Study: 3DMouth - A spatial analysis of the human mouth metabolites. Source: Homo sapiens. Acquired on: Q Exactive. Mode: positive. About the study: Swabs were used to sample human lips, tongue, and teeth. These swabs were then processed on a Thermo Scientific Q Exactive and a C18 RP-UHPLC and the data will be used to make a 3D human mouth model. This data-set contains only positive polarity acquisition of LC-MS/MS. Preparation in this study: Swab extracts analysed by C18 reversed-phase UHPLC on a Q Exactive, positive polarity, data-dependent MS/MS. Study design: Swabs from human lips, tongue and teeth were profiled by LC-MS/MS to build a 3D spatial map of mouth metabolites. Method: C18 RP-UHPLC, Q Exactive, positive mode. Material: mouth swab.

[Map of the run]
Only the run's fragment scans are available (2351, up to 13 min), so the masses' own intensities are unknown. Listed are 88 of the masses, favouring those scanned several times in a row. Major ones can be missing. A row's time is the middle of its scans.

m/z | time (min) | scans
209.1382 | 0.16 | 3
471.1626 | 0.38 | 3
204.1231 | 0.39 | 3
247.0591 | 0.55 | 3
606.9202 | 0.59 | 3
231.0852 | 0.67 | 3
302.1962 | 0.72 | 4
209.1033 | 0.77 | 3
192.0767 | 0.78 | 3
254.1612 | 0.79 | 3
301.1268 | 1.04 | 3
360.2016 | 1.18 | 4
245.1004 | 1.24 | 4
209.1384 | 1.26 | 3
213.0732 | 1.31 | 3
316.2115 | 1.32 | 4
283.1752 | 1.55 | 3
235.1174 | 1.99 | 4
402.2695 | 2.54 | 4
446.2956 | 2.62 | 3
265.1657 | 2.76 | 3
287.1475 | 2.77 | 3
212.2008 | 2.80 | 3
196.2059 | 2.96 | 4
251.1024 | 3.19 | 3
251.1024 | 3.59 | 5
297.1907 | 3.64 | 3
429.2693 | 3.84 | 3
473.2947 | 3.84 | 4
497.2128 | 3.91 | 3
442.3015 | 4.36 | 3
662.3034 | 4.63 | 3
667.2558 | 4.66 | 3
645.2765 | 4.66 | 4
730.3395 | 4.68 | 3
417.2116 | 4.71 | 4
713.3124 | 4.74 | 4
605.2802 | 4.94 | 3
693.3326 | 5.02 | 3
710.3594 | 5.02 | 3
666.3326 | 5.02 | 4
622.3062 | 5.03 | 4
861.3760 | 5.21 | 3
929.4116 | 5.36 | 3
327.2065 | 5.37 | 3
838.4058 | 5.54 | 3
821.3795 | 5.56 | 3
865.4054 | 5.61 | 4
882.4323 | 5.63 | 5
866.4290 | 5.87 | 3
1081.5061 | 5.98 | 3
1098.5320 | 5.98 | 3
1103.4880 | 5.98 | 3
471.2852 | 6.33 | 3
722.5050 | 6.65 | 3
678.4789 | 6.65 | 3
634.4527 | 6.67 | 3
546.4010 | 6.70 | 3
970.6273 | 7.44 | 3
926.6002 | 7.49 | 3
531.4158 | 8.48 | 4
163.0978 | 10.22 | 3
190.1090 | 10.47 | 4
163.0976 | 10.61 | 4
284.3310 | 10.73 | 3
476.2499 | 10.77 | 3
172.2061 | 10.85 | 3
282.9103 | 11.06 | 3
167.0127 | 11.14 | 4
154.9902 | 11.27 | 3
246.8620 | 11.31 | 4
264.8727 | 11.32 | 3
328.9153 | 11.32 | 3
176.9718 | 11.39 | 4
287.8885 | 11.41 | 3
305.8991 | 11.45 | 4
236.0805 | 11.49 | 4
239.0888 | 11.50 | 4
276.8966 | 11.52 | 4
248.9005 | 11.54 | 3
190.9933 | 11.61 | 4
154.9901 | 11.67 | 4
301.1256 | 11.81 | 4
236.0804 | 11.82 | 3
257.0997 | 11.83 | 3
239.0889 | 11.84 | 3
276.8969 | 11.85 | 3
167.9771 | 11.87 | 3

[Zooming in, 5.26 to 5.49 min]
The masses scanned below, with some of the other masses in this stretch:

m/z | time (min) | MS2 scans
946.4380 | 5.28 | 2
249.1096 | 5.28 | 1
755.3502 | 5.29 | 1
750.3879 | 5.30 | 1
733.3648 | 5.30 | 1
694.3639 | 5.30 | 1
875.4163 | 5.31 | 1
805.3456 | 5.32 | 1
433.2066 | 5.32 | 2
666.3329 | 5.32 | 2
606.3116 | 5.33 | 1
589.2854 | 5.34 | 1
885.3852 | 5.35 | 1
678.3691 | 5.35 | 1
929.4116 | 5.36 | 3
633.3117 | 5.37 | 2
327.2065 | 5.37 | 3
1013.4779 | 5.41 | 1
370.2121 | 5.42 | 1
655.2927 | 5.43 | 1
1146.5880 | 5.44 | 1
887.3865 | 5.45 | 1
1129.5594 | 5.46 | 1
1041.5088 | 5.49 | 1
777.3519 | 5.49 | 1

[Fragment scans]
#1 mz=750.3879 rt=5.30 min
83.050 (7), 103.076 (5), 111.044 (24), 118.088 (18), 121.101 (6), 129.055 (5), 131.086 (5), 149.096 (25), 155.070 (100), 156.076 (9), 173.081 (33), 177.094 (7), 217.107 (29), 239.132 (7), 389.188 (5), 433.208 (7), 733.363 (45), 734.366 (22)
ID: Candidate ion formulas, none certain: C48H52N3O5+ 0.11. Mass differences fit NH3 to 733.363. Fragments with one fitting formula: 118.088 C5H12NO2+.

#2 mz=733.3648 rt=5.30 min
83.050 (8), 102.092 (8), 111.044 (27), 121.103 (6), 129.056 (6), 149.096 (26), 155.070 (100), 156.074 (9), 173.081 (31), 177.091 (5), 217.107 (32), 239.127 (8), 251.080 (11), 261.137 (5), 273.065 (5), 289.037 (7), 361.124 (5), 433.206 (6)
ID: Fragments with one fitting formula: 121.103 C9H13+.

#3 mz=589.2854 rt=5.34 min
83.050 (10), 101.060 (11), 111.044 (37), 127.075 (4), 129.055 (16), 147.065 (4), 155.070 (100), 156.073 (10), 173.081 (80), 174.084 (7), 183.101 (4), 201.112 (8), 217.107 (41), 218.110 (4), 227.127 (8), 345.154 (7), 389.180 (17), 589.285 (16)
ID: Ion formula probably C28H45O13+.
Fragment ions: 589.285 C28H45O13+ (precursor) | 389.180 C18H29O9+ | 345.154 C16H25O8+ | 227.127 C12H19O4+ | 217.107 C10H17O5+ | 201.112 C10H17O4+ | 183.101 C10H15O3+ | 129.055 C6H9O3+ | 127.075 C7H11O2+ | 111.044 C6H7O2+ | 101.060 C5H9O2+ | 83.050 C5H7O+

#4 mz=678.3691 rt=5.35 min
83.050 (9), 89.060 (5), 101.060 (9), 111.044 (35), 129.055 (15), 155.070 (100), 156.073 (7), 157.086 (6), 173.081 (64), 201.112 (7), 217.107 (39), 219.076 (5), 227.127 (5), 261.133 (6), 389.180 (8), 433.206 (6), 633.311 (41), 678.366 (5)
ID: Candidate ion formulas, none certain: C32H56NO14+ 0.20. Mass differences fit C2H7N to 633.311.

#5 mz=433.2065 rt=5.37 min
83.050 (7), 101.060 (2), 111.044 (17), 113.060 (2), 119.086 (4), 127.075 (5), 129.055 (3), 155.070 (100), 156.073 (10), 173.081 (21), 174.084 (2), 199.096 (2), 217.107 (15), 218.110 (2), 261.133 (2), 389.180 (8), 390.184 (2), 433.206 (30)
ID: Tentatively 1,4,7,14,17,20-hexaoxacyclohexacosane-8,13,21,26-tetrone, O=C1CCCCC(=O)OCCOCCOC(=O)CCCCC(=O)OCCOCCO1 (C20H32O10, [M+H]+). Likely class: Carboxylic acids and derivatives.
Possible structures for C20H32O10 [M+H]+ (probability): 0.67 1,4,7,14,17,20-hexaoxacyclohexacosane-8,13,21,26-tetrone, O=C1CCCCC(=O)OCCOCCOC(=O)CCCCC(=O)OCCOCCO1 | 0.33 none of these
Fragment ions: 433.206 C20H33O10+ (precursor) | 389.180 C18H29O9+ loss of C2H4O | 217.107 C10H17O5+ | 127.075 C7H11O2+ | 119.086 C9H11+ | 111.044 C6H7O2+ | 83.050 C5H7O+

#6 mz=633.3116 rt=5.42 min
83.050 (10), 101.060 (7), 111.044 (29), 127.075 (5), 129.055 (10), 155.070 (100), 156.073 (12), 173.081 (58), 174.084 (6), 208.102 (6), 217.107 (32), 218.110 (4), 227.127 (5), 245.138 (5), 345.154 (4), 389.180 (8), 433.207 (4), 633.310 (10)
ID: Ion formula probably C30H49O14+.
Fragment ions: 633.310 C30H49O14+ (precursor) | 433.207 C20H33O10+ | 389.180 C18H29O9+ | 245.138 C12H21O5+ | 227.127 C12H19O4+ | 217.107 C10H17O5+ | 129.055 C6H9O3+ | 127.075 C7H11O2+ | 111.044 C6H7O2+ | 101.060 C5H9O2+ | 83.050 C5H7O+

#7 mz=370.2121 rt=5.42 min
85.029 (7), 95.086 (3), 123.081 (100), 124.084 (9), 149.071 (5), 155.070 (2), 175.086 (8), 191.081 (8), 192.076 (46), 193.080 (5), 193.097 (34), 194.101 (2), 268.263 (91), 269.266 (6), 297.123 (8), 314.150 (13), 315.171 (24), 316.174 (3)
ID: Ion C21H28N3O3+, likely [M+H]+ of C21H27N3O3; structure open.
Fragment ions: 315.171 C18H23N2O3+ loss of C3H5N | 314.150 C17H20N3O3+ loss of C4H8 | 297.123 C17H17N2O3+ loss of C4H11N | 193.097 C10H13N2O2+ | 192.076 C9H10N3O2+ | 191.081 C10H11N2O2+ | 175.086 C10H11N2O+ | 149.071 C8H9N2O+ | 123.081 C8H11O+ | 85.029 C4H5O2+

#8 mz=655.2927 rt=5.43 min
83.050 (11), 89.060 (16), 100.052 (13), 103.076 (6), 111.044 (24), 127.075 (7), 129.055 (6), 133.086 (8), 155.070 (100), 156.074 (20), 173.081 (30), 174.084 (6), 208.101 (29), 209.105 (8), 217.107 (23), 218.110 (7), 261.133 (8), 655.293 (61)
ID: Ion C30H48NaO14+, likely [M+Na]+ of C30H48O14; structure open. Another ion of the same compound would help confirm this.
Fragment ions: 655.293 C30H48NaO14+ (precursor) | 129.055 C6H9O3+ | 127.075 C7H11O2+ | 111.044 C6H7O2+ | 103.076 C5H11O2+ | 89.060 C4H9O2+ | 83.050 C5H7O+

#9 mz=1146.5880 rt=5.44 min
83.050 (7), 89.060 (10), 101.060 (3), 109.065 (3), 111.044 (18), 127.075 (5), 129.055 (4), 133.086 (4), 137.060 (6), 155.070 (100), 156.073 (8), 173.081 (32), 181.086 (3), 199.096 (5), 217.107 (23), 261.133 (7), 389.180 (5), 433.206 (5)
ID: Ion C52H92NO26+, likely [2M+NH4]+ of C26H44O13; structure open. Another ion of the same compound would help confirm this.
Fragment ions: 261.133 C12H21O6+ | 217.107 C10H17O5+ | 199.096 C10H15O4+ | 137.060 C8H9O2+ | 129.055 C6H9O3+ | 127.075 C7H11O2+ | 111.044 C6H7O2+ | 89.060 C4H9O2+ | 83.050 C5H7O+

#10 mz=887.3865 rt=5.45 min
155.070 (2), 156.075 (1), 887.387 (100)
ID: Ion formula probably C40H64NaO20+. This scan alone may not settle the call.

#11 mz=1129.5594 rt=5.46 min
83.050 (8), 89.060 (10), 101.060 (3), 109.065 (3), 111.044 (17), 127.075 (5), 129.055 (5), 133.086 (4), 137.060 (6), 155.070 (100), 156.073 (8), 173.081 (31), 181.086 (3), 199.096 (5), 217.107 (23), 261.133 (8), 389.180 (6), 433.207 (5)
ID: Appears at about the same time as scan 9, and together they fit one molecule, C26H44O13, as [2M+NH4]+ there and [2M+H]+ here. So this ion is probably C52H89O26+.
Fragment ions: 261.133 C12H21O6+ | 217.107 C10H17O5+ | 199.096 C10H15O4+ | 137.060 C8H9O2+ | 129.055 C6H9O3+ | 127.075 C7H11O2+ | 111.044 C6H7O2+ | 89.060 C4H9O2+ | 83.050 C5H7O+

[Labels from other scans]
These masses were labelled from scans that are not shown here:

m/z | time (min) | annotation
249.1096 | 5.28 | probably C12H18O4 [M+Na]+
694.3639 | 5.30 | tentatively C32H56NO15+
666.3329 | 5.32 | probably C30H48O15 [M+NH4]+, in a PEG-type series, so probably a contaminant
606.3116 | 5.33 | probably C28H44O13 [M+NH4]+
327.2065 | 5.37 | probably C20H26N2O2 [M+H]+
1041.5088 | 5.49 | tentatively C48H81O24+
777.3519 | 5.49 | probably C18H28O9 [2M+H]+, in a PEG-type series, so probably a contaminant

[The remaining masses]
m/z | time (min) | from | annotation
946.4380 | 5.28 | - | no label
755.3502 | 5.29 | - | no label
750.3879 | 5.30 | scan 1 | no label
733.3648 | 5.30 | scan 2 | no label
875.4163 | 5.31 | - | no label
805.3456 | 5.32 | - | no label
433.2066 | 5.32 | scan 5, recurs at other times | tentatively 1,4,7,14,17,20-hexaoxacyclohexacosane-8,13,21,26-tetrone, C20H32O10 [M+H]+, usually a lab contaminant (perhaps background, or a peak's tail)
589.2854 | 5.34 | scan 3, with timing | probably [M+H]+ of the molecule that gives 606.3116 (C28H44O13)
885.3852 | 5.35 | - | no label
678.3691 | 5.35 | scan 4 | no label
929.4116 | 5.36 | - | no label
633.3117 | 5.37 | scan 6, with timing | probably [M+H]+ of the molecule that gives 655.2927 (C30H48O14)
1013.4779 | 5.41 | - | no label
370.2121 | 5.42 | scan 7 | probably C21H27N3O3 [M+H]+
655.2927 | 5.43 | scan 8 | probably C30H48O14 [M+Na]+
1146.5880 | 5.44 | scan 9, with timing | probably [2M+NH4]+ of the molecule that gives 1129.5594 (C26H44O13)
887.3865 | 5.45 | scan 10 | tentatively C40H64NaO20+
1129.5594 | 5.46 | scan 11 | probably C26H44O13 [2M+H]+

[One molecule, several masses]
- At 5.33 min, 2 masses probably come from one molecule, C28H44O13: 606.3116 [M+NH4]+ and 589.2854 [M+H]+.
- At 5.43 min, 2 masses probably come from one molecule, C30H48O14: 655.2927 [M+Na]+ and 633.3117 [M+H]+.
- At 5.46 min, 2 masses probably come from one molecule, C26H44O13: 1129.5594 [2M+H]+ and 1146.5880 [2M+NH4]+.